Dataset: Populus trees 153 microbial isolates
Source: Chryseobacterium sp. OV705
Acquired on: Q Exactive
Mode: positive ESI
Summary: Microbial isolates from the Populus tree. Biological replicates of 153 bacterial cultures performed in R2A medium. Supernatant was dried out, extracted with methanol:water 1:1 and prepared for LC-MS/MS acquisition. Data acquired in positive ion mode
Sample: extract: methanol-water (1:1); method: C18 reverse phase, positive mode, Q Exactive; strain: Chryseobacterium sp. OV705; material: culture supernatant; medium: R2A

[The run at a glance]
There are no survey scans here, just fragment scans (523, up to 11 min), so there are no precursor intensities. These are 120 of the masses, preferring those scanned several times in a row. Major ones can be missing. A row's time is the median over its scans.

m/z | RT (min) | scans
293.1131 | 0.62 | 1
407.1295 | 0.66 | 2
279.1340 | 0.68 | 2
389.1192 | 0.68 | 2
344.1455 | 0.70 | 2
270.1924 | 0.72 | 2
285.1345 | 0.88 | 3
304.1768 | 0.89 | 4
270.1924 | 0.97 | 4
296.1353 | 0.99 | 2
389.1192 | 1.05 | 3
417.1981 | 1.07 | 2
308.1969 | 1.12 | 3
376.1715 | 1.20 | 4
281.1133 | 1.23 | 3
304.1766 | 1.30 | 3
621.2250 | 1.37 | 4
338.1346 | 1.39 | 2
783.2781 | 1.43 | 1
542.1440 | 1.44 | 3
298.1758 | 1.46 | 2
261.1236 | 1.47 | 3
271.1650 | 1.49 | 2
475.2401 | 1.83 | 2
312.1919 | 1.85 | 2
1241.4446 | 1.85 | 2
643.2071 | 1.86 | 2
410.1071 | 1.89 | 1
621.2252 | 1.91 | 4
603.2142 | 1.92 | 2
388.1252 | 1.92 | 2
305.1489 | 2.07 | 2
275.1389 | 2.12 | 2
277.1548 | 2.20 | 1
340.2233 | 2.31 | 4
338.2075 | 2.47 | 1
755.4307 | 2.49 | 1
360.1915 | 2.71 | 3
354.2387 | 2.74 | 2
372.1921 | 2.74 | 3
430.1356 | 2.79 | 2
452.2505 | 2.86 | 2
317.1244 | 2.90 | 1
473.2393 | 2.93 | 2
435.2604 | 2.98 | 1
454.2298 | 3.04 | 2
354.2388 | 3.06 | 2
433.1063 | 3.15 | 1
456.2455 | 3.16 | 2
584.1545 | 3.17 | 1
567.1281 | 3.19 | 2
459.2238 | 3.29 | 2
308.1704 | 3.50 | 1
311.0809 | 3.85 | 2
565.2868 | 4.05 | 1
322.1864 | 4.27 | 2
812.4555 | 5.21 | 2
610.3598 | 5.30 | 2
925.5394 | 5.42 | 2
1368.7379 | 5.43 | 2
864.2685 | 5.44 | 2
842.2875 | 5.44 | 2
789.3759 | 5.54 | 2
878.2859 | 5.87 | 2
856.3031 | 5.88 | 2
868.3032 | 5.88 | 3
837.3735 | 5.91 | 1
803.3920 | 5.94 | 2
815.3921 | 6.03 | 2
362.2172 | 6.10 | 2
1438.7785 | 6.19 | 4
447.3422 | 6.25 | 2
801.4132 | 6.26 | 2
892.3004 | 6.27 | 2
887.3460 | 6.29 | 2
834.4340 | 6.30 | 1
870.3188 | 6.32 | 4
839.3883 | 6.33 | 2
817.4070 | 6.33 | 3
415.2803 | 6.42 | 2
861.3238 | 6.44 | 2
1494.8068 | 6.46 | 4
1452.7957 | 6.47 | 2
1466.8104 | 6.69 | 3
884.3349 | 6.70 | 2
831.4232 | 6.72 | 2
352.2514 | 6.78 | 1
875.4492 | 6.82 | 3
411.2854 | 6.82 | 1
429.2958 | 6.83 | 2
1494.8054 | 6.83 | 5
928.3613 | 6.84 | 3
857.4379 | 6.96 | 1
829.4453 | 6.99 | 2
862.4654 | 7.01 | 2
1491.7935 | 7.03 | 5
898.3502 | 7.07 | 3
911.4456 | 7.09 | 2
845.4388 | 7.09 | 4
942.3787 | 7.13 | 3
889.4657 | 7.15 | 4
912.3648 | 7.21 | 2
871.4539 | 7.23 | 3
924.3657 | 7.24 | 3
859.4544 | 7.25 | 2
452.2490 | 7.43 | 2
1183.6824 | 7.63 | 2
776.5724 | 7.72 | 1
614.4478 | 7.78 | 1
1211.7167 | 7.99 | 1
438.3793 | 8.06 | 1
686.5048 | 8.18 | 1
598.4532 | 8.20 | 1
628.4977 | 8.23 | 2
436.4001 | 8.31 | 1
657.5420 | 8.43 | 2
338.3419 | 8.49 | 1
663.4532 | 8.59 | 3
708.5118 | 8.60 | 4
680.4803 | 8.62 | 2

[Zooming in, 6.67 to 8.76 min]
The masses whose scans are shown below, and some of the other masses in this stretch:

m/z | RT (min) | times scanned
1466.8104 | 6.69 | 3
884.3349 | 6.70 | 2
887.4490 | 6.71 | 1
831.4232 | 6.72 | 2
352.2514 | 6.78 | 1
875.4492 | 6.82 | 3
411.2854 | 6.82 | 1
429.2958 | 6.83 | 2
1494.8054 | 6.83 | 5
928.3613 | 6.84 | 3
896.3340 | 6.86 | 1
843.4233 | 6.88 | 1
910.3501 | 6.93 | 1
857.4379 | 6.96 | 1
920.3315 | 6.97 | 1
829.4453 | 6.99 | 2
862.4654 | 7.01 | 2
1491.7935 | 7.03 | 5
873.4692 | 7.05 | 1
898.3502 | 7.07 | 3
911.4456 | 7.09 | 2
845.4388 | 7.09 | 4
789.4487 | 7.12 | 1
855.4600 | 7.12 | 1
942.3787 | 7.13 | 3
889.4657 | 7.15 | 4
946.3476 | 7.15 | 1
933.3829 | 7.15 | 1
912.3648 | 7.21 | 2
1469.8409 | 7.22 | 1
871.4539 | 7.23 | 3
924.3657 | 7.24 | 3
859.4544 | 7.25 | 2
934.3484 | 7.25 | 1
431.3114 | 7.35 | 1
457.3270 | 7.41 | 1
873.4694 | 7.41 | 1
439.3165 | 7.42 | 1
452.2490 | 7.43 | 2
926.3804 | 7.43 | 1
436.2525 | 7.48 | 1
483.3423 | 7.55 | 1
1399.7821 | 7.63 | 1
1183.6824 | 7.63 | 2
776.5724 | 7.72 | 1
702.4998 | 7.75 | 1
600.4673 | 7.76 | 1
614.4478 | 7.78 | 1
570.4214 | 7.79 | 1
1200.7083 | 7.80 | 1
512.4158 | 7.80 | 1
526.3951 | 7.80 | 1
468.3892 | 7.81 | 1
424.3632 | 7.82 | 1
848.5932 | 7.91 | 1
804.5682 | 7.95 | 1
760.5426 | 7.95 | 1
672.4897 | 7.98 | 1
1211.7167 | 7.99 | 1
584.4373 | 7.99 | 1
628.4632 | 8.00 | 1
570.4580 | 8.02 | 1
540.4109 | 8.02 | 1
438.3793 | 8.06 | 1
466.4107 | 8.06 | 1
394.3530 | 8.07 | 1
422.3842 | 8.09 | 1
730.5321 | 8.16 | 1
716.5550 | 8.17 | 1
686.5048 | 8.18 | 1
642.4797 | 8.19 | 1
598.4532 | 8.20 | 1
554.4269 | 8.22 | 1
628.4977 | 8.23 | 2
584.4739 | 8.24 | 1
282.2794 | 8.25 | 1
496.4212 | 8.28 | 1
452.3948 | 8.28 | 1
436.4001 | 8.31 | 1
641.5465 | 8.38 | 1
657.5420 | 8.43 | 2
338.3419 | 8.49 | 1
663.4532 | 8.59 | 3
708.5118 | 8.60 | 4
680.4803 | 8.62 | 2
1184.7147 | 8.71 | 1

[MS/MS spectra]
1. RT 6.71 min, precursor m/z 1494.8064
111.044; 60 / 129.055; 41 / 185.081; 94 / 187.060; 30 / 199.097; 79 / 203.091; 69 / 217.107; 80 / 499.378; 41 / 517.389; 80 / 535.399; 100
Small ions: 129.055 C6H9O3+, 111.044 C6H7O2+.

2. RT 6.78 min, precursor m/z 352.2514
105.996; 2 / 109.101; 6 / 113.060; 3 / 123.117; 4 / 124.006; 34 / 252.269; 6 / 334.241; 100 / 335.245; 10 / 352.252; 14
Likely formula C17H37NO4S ([M+H]+, ion C17H38NO4S+). Class: Organic sulfonic acids and derivatives.
Peak formulas, by exact mass:
  352.252: precursor
  334.241: C17H36NO3S+ (H2O lost)
  252.269: C17H34N+
  124.006: C2H6NO3S+
  109.101: C8H13+

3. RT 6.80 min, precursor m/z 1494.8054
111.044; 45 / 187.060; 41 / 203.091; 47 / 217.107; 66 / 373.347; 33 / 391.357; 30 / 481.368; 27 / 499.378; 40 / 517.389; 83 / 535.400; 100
Small ions: 111.044 C6H7O2+.

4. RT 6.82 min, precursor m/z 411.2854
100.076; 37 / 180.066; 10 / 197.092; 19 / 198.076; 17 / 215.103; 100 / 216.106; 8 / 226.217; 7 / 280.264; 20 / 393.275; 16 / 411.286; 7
Tentative composition C22H39N2O5+.
Peak formulas, by exact mass:
  411.286: precursor
  393.275: C22H37N2O4+ (H2O lost)
  280.264: C18H34NO+
  226.217: C14H28NO+
  215.103: C9H15N2O4+
  198.076: C9H12NO4+
  197.092: C9H13N2O3+
  180.066: C9H10NO3+
  100.076: C5H10NO+

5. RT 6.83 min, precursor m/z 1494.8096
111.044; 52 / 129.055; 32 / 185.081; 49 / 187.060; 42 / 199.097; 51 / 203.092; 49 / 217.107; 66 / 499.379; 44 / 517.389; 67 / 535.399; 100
Small ions: 129.055 C6H9O3+, 111.044 C6H7O2+.

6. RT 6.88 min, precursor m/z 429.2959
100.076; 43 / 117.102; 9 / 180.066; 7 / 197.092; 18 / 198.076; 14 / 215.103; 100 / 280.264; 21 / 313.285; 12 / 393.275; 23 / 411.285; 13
Likely formula C22H40N2O6 ([M+H]+, ion C22H41N2O6+).
Peak formulas, by exact mass:
  411.285: C22H39N2O5+ (H2O lost)
  393.275: C22H37N2O4+ (2 H2O lost)
  313.285: C18H37N2O2+
  280.264: C18H34NO+
  215.103: C9H15N2O4+
  198.076: C9H12NO4+
  197.092: C9H13N2O3+
  180.066: C9H10NO3+
  117.102: C5H13N2O+
  100.076: C5H10NO+

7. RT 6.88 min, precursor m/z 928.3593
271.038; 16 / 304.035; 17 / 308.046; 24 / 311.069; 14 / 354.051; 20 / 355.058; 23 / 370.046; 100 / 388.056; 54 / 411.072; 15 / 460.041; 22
Not annotated.

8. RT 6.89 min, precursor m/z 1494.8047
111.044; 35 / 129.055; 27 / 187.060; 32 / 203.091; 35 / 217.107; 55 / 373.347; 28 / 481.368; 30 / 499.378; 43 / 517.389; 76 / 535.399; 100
Small ions: 129.055 C6H9O3+, 111.044 C6H7O2+.

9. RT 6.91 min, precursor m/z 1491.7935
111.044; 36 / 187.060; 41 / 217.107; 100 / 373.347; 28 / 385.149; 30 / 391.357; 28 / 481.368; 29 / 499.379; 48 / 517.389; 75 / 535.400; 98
Small ions: 111.044 C6H7O2+.

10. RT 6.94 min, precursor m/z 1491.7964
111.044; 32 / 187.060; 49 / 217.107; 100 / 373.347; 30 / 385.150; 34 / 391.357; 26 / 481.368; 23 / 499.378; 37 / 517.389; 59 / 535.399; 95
Small ions: 111.044 C6H7O2+.

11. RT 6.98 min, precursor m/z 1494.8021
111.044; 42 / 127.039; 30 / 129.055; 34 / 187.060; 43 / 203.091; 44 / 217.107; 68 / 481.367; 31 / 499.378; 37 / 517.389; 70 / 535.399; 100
Small ions: 129.055 C6H9O3+, 127.039 C6H7O3+, 111.044 C6H7O2+.

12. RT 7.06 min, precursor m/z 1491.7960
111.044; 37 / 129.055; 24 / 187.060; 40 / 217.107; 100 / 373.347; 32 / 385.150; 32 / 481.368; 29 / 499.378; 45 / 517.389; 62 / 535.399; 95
Small ions: 129.055 C6H9O3+, 111.044 C6H7O2+.

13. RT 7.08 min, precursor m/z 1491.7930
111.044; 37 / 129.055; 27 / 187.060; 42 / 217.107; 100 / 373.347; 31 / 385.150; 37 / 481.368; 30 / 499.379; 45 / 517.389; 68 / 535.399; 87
Small ions: 129.055 C6H9O3+, 111.044 C6H7O2+.

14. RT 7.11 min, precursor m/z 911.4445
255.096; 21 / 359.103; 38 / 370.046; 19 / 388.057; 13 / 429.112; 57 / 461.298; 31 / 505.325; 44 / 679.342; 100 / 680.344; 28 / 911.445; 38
Unassigned.

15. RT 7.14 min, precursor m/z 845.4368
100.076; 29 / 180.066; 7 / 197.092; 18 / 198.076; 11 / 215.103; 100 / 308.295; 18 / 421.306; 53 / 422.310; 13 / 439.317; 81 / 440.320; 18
Small ions: 100.076 C5H10NO+.

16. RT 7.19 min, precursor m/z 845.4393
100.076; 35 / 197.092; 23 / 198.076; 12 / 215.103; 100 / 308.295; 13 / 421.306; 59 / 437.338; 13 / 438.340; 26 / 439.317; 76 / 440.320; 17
Small ions: 100.076 C5H10NO+.

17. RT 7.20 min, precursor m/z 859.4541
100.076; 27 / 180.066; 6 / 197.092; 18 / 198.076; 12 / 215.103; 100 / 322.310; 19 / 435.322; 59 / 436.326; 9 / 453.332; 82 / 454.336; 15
Small ions: 100.076 C5H10NO+.

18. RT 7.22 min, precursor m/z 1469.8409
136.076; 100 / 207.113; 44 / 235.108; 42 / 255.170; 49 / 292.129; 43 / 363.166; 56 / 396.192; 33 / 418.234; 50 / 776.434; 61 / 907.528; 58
Small ions: 136.076 C8H10NO+. Commonly read as 136.076 (tyrosine immonium), though other structures fit.

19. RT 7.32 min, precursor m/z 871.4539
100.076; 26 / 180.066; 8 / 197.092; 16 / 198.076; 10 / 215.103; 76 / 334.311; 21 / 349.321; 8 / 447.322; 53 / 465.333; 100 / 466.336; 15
Small ions: 100.076 C5H10NO+.

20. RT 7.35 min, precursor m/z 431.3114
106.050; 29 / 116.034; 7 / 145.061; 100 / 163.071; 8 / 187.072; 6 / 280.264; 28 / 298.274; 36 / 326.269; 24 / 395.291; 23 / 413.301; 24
Likely formula C22H42N2O6 ([M+H]+, ion C22H43N2O6+). Class: Carboxylic acids and derivatives.
Peak formulas, by exact mass:
  413.301: C22H41N2O5+ (H2O lost)
  395.291: C22H39N2O4+ (2 H2O lost)
  326.269: C19H36NO3+
  298.274: C18H36NO2+
  280.264: C18H34NO+
  187.072: C7H11N2O4+
  163.071: C5H11N2O4+
  145.061: C5H9N2O3+
  116.034: C4H6NO3+
  106.050: C3H8NO3+

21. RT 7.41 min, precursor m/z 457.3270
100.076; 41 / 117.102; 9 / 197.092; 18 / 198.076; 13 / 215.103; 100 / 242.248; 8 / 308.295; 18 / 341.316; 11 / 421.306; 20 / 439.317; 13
Likely formula C24H44N2O6 ([M+H]+, ion C24H45N2O6+).
Peak formulas, by exact mass:
  439.317: C24H43N2O5+ (H2O lost)
  421.306: C24H41N2O4+ (2 H2O lost)
  341.316: C20H41N2O2+
  308.295: C20H38NO+
  242.248: C15H32NO+
  215.103: C9H15N2O4+
  198.076: C9H12NO4+
  197.092: C9H13N2O3+
  117.102: C5H13N2O+
  100.076: C5H10NO+

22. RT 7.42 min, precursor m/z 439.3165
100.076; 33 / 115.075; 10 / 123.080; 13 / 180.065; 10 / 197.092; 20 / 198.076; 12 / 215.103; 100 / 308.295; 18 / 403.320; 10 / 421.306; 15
Elutes with scan 21, and the two masses fit one molecule, C24H44N2O6, as [M+H]+ there and [M+H-H2O]+ here. The ion is then C24H43N2O5+.
Peak formulas, by exact mass:
  421.306: C24H41N2O4+ (H2O lost)
  308.295: C20H38NO+
  215.103: C9H15N2O4+
  198.076: C9H12NO4+
  197.092: C9H13N2O3+
  180.065: C9H10NO3+
  123.080: C8H11O+
  115.075: C6H11O2+
  100.076: C5H10NO+

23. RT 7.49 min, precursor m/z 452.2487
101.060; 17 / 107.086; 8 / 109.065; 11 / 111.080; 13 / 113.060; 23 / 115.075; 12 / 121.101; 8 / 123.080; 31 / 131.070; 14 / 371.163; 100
Small ions: 131.070 C6H11O3+, 123.080 C8H11O+, 121.101 C9H13+, 115.075 C6H11O2+, 113.060 C6H9O2+, 111.080 C7H11O+, 109.065 C7H9O+, 107.086 C8H11+, 101.060 C5H9O2+.

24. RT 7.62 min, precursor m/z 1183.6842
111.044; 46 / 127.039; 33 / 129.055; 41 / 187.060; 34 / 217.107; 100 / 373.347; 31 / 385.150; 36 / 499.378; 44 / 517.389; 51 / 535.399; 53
Tentatively CCCCCCCCCCCC(=O)OC1C(OC2C(C)OC3OC4C(OC(CCCCC)CCCCCCCCCC(=O)OC3C2O)OC(C)C(O)C4O)OC(C)C(OC2OC(C)C(O)C(O)C2O)C1OC1OC(CO)C(O)C(O)C1O or a related isomer (C58H102O24, [M+H]+).
Peak formulas, by exact mass:
  517.389: C32H53O5+
  499.378: C32H51O4+
  385.150: C18H25O9+
  373.347: C26H45O+
  217.107: C10H17O5+
  187.060: C8H11O5+
  129.055: C6H9O3+
  127.039: C6H7O3+
  111.044: C6H7O2+

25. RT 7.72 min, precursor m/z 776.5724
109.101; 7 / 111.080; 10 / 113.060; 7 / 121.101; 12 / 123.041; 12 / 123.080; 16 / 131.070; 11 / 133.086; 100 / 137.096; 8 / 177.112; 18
Likely formula C38H78O14 ([M+NH4]+, ion C38H82NO14+). Class: Organooxygen compounds. This scan alone may not settle the call.
Ranked candidates for C38H78O14 [M+NH4]+:
  CCCCCCCCCCCCOCCOCCOCCOCCOCCOCCOCCOCCOCCOCCOCCOCCOCCO 45%
  other 55%
Peak formulas, by exact mass:
  177.112: C8H17O4+
  137.096: C9H13O+
  133.086: C6H13O3+
  131.070: C6H11O3+
  123.080: C8H11O+
  121.101: C9H13+
  113.060: C6H9O2+
  111.080: C7H11O+
  109.101: C8H13+

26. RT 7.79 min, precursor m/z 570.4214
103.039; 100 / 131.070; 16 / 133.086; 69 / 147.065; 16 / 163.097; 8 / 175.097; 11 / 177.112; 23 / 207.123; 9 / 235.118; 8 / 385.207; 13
Likely formula C28H56O10 ([M+NH4]+, ion C28H60NO10+).
Ranked candidates for C28H56O10 [M+NH4]+:
  CCCCCCCCOCCOCCOCCOCCOCCOCCOCCOCC(=O)OC(C)(C)C 6%
  CCCCCCCCCCCCOCCOCCOCCOCCOCCOCCOCCOCC(=O)O 6%
  CCCCCCCCCCCCOC(=O)COCCOCCOCCOCCOCCOCCOCCO (in silico) 3%
  other 85%
Peak formulas, by exact mass:
  385.207: C16H33O10+
  235.118: C10H19O6+
  207.123: C9H19O5+
  177.112: C8H17O4+
  175.097: C8H15O4+
  163.097: C7H15O4+
  147.065: C6H11O4+
  133.086: C6H13O3+
  131.070: C6H11O3+
  103.039: C4H7O3+

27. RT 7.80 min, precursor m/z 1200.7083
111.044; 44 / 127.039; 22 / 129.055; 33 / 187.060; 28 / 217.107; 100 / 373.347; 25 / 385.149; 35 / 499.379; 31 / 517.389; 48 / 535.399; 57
Tentative composition C58H106NO24+. This ion alone may not settle the call.
Peak formulas, by exact mass:
  517.389: C32H53O5+
  499.379: C32H51O4+
  385.149: C18H25O9+
  373.347: C26H45O+
  217.107: C10H17O5+
  187.060: C8H11O5+
  129.055: C6H9O3+
  127.039: C6H7O3+
  111.044: C6H7O2+

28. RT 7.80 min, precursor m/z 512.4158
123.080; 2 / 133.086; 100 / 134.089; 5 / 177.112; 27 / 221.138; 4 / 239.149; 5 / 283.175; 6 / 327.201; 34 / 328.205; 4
Likely formula C26H54O8 ([M+NH4]+, ion C26H58NO8+). Class: Organooxygen compounds.
Ranked candidates for C26H54O8 [M+NH4]+:
  Dodecylheptaglycol, CCCCCCCCCCCCOCCOCCOCCOCCOCCOCCOCCO 38%
  CCCCCCCCCCC(C)OCCOCCOCCOCCOCCOCCOCCO (in silico) 4%
  CCCCCCCC(CCCC)OCCOCCOCCOCCOCCOCCOCCO 4%
  other 54%
Peak formulas, by exact mass:
  327.201: C14H31O8+
  283.175: C12H27O7+
  239.149: C10H23O6+
  221.138: C10H21O5+
  177.112: C8H17O4+
  133.086: C6H13O3+

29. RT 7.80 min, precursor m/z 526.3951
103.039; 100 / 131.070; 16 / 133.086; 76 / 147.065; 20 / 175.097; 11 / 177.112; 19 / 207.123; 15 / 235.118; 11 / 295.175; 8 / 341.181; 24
Likely formula C26H52O9 ([M+NH4]+, ion C26H56NO9+). Class: Carboxylic acids and derivatives.
Peak formulas, by exact mass:
  341.181: C14H29O9+
  295.175: C13H27O7+
  235.118: C10H19O6+
  207.123: C9H19O5+
  177.112: C8H17O4+
  175.097: C8H15O4+
  147.065: C6H11O4+
  133.086: C6H13O3+
  131.070: C6H11O3+
  103.039: C4H7O3+

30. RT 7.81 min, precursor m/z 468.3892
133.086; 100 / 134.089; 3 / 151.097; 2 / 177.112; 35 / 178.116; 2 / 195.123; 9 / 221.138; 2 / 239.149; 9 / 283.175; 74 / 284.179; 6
Likely formula C24H50O7 ([M+NH4]+, ion C24H54NO7+). Class: Organooxygen compounds.
Peak formulas, by exact mass:
  283.175: C12H27O7+
  239.149: C10H23O6+
  195.123: C8H19O5+

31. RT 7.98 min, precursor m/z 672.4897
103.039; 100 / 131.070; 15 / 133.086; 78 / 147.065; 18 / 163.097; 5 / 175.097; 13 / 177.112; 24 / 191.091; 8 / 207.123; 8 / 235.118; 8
Likely formula C33H66O12 ([M+NH4]+, ion C33H70NO12+). Class: Carboxylic acids and derivatives.
Ranked candidates for C33H66O12 [M+NH4]+:
  CCCCCCCCCCCCCOCCOCCOCCOCCOCCOCCOCCOCCOCCOCC(=O)O 34%
  CCCCCCCCCCCCCOC(=O)COCCOCCOCCOCCOCCOCCOCCOCCOCCO (in silico) 4%
  other 62%
Peak formulas, by exact mass:
  235.118: C10H19O6+
  207.123: C9H19O5+
  191.091: C8H15O5+
  177.112: C8H17O4+
  175.097: C8H15O4+
  163.097: C7H15O4+
  147.065: C6H11O4+
  133.086: C6H13O3+
  131.070: C6H11O3+
  103.039: C4H7O3+

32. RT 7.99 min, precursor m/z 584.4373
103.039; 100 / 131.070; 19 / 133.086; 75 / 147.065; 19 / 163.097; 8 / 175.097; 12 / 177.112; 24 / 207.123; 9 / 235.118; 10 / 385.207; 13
Likely formula C29H58O10 ([M+NH4]+, ion C29H62NO10+). Class: Carboxylic acids and derivatives.
Ranked candidates for C29H58O10 [M+NH4]+:
  CCCCCCCCCCCCCOCCOCCOCCOCCOCCOCCOCCOCC(=O)O 21%
  other 79%
Peak formulas, by exact mass:
  385.207: C16H33O10+
  235.118: C10H19O6+
  207.123: C9H19O5+
  177.112: C8H17O4+
  175.097: C8H15O4+
  163.097: C7H15O4+
  147.065: C6H11O4+
  133.086: C6H13O3+
  131.070: C6H11O3+
  103.039: C4H7O3+

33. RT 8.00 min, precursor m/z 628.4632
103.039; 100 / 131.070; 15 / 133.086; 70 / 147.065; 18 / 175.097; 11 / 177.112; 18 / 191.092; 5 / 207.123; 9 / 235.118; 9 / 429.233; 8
Likely formula C31H62O11 ([M+NH4]+, ion C31H66NO11+). Class: Carboxylic acids and derivatives.
Ranked candidates for C31H62O11 [M+NH4]+:
  CCCCCCCCCCCCCOCCOCCOCCOCCOCCOCCOCCOCCOCC(=O)O 19%
  other 81%
Peak formulas, by exact mass:
  429.233: C18H37O11+
  235.118: C10H19O6+
  207.123: C9H19O5+
  191.092: C8H15O5+
  177.112: C8H17O4+
  175.097: C8H15O4+
  147.065: C6H11O4+
  133.086: C6H13O3+
  131.070: C6H11O3+
  103.039: C4H7O3+

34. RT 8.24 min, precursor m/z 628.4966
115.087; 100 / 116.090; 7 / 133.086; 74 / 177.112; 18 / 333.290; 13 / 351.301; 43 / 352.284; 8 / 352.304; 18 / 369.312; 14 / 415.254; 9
Tentative composition C32H70NO10+. This scan alone may not settle the call.

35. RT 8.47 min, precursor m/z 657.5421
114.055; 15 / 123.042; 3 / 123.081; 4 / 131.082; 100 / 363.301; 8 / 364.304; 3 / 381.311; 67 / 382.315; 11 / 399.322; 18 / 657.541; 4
Likely formula C37H72N2O7 ([M+H]+, ion C37H73N2O7+).
Peak formulas, by exact mass:
  657.541: precursor
  399.322: C22H43N2O4+
  381.311: C22H41N2O3+
  131.082: C5H11N2O2+
  114.055: C5H8NO2+

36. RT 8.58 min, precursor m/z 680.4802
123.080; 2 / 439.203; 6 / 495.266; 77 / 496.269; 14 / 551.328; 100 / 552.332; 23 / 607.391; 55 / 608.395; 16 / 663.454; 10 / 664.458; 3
Likely Tris(2,4-di-tert-butylphenyl)phosphate, CC(C)(C)c1ccc(OP(=O)(Oc2ccc(C(C)(C)C)cc2C(C)(C)C)Oc2ccc(C(C)(C)C)cc2C(C)(C)C)c(C(C)(C)C)c1 (C42H63O4P, [M+NH4]+). Class: Organic phosphoric acids and derivatives.
Ranked candidates for C42H63O4P [M+NH4]+:
  Tris(2,4-di-tert-butylphenyl)phosphate, CC(C)(C)c1ccc(OP(=O)(Oc2ccc(C(C)(C)C)cc2C(C)(C)C)Oc2ccc(C(C)(C)C)cc2C(C)(C)C)c(C(C)(C)C)c1 80%
  other 20%
Peak formulas, by exact mass:
  663.454: C42H64O4P+ (NH3 lost)
  607.391: C38H56O4P+ (C4H11N lost)
  551.328: C34H48O4P+
  495.266: C30H40O4P+
  439.203: C26H32O4P+

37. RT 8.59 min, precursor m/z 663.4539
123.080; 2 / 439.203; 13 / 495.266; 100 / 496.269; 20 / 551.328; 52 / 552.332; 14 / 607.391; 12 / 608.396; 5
Elutes with scan 36, and the two masses fit one molecule, C42H63O4P, as [M+NH4]+ there and [M+H]+ here. Likely Tris(2,4-di-tert-butylphenyl)phosphate, CC(C)(C)c1ccc(OP(=O)(Oc2ccc(C(C)(C)C)cc2C(C)(C)C)Oc2ccc(C(C)(C)C)cc2C(C)(C)C)c(C(C)(C)C)c1 (C42H63O4P, [M+H]+). Class: Organic phosphoric acids and derivatives.
Ranked candidates for C42H63O4P [M+H]+:
  Tris(2,4-di-tert-butylphenyl)phosphate, CC(C)(C)c1ccc(OP(=O)(Oc2ccc(C(C)(C)C)cc2C(C)(C)C)Oc2ccc(C(C)(C)C)cc2C(C)(C)C)c(C(C)(C)C)c1 84%
  other 16%
Peak formulas, by exact mass:
  607.391: C38H56O4P+ (C4H8 lost)
  551.328: C34H48O4P+
  495.266: C30H40O4P+
  439.203: C26H32O4P+

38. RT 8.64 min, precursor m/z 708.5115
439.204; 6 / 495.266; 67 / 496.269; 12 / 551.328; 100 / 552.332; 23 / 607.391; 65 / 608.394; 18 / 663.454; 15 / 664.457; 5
Losses from the precursor: C2H7N to 663.454. Candidate ion formulas, none certain: C44H71NO4P+ 0.17.

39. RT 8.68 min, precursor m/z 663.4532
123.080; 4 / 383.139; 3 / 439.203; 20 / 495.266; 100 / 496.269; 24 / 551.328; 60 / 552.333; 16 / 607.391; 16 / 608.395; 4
Appears at about the same time as scan 36, and the two masses fit one molecule, C42H63O4P, as [M+NH4]+ there and [M+H]+ here. Likely Tris(2,4-di-tert-butylphenyl)phosphate, CC(C)(C)c1ccc(OP(=O)(Oc2ccc(C(C)(C)C)cc2C(C)(C)C)Oc2ccc(C(C)(C)C)cc2C(C)(C)C)c(C(C)(C)C)c1 (C42H63O4P, [M+H]+). Class: Organic phosphoric acids and derivatives.
Ranked candidates for C42H63O4P [M+H]+:
  Tris(2,4-di-tert-butylphenyl)phosphate, CC(C)(C)c1ccc(OP(=O)(Oc2ccc(C(C)(C)C)cc2C(C)(C)C)Oc2ccc(C(C)(C)C)cc2C(C)(C)C)c(C(C)(C)C)c1 83%
  other 17%
Peak formulas, by exact mass:
  607.391: C38H56O4P+ (C4H8 lost)
  551.328: C34H48O4P+
  495.266: C30H40O4P+
  439.203: C26H32O4P+
  123.080: C8H11O+

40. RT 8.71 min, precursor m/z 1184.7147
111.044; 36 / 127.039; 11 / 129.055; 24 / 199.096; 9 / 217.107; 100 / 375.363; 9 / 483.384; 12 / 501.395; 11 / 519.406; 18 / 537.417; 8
Small ions: 129.055 C6H9O3+, 127.039 C6H7O3+, 111.044 C6H7O2+.

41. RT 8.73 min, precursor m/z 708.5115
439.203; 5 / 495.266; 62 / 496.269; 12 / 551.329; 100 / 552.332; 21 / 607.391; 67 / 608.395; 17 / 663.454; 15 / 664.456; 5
Losses from the precursor: C2H7N to 663.454. Candidate ion formulas, none certain: C44H71NO4P+ 0.16.

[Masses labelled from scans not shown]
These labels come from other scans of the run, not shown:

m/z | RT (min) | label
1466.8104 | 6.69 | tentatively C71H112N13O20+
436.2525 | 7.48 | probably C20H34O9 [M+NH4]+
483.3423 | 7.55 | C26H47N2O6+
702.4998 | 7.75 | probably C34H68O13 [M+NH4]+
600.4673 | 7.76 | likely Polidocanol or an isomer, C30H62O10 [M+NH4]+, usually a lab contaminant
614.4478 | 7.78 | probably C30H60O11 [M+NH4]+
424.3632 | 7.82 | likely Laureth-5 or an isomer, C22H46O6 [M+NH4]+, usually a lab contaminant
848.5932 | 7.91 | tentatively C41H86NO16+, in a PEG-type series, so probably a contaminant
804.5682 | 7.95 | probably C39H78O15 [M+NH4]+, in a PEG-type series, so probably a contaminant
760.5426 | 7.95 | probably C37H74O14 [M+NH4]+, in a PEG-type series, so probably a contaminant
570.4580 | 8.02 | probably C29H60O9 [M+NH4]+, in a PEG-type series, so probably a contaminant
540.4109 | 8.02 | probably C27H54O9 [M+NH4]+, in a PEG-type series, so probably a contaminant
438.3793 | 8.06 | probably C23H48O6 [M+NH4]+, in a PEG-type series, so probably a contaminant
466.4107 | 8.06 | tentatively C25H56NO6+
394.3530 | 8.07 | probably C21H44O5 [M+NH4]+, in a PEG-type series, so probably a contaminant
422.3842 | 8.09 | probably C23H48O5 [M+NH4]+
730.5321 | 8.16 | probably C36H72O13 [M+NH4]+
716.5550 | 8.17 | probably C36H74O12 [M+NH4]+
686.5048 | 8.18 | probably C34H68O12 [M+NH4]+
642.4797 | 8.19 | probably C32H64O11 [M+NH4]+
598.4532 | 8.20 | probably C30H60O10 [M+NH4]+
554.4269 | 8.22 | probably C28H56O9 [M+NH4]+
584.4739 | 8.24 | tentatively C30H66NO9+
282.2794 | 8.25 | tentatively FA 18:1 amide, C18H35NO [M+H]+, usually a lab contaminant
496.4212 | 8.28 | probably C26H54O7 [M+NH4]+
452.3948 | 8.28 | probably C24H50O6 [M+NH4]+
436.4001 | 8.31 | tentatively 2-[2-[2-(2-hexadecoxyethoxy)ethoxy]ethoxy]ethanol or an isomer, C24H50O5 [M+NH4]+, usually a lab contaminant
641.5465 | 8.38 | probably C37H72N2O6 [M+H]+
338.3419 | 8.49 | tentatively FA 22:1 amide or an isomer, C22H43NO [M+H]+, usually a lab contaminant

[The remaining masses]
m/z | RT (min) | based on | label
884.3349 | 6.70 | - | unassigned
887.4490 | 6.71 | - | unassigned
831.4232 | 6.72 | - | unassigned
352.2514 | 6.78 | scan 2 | probably C17H37NO4S [M+H]+
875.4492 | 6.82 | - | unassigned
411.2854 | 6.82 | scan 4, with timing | probably [M+H-H2O]+ of the molecule that gives 429.2958 (C22H40N2O6)
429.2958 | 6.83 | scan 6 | probably C22H40N2O6 [M+H]+
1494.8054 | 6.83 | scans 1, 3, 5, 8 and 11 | unassigned
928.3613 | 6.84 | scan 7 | unassigned
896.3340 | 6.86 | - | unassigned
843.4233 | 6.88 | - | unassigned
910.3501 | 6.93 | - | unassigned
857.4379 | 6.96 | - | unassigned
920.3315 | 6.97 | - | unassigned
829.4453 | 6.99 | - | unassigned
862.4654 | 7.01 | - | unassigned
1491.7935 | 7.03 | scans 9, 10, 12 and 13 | unassigned
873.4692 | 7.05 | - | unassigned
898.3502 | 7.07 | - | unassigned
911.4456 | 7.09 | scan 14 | unassigned
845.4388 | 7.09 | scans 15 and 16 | unassigned
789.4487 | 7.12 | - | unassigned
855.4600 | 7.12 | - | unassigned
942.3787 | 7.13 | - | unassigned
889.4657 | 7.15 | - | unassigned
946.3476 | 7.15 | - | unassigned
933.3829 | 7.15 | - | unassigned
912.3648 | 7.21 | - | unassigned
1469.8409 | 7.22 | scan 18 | unassigned
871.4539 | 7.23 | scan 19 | unassigned
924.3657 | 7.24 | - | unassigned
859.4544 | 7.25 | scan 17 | unassigned
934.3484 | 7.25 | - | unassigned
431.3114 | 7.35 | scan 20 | probably C22H42N2O6 [M+H]+
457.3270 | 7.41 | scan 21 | probably C24H44N2O6 [M+H]+
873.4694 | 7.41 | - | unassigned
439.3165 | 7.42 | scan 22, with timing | probably [M+H-H2O]+ of the molecule that gives 457.3270 (C24H44N2O6)
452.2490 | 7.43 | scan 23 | unassigned
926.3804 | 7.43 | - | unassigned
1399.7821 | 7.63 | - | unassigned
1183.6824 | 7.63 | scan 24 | tentatively CCCCCCCCCCCC(=O)OC1C(OC2C(C)OC3OC4C(OC(CCCCC)CCCCCCCCCC(=O)OC3C2O)OC(C)C(O)C4O)OC(C)C(OC2OC(C)C(O)C(O)C2O)C1OC1OC(CO)C(O)C(O)C1O or an isomer, C58H102O24 [M+H]+
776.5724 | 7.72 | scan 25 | probably C38H78O14 [M+NH4]+
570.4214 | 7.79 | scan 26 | probably C28H56O10 [M+NH4]+
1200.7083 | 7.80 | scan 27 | tentatively C58H106NO24+
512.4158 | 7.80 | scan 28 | probably C26H54O8 [M+NH4]+, in a PEG-type series, so probably a contaminant
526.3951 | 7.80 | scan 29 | probably C26H52O9 [M+NH4]+
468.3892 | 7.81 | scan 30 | probably C24H50O7 [M+NH4]+, in a PEG-type series, so probably a contaminant
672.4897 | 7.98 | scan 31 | probably C33H66O12 [M+NH4]+, in a PEG-type series, so probably a contaminant
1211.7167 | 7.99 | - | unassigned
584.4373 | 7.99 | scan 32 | probably C29H58O10 [M+NH4]+, in a PEG-type series, so probably a contaminant
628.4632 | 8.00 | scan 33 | probably C31H62O11 [M+NH4]+, in a PEG-type series, so probably a contaminant
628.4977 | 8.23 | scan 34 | tentatively C32H70NO10+
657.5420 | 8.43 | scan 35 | probably C37H72N2O7 [M+H]+
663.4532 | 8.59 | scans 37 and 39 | likely Tris(2,4-di-tert-butylphenyl)phosphate, C42H63O4P [M+H]+, usually a lab contaminant
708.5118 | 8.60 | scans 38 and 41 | unassigned
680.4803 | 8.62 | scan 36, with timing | probably [M+NH4]+ of the molecule that gives 663.4532 (likely Tris(2,4-di-tert-butylphenyl)phosphate), usually a lab contaminant
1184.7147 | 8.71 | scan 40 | unassigned

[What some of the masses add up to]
- At 6.83 min, 2 masses probably come from one molecule, C22H40N2O6: 429.2958 [M+H]+ and 411.2854 [M+H-H2O]+.
- At 7.41 min, 2 masses probably come from one molecule, C24H44N2O6: 457.3270 [M+H]+ and 439.3165 [M+H-H2O]+.
- At 8.59 min, 2 masses probably come from one molecule, likely Tris(2,4-di-tert-butylphenyl)phosphate (C42H63O4P), usually a lab contaminant: 663.4532 [M+H]+ and 680.4803 [M+NH4]+.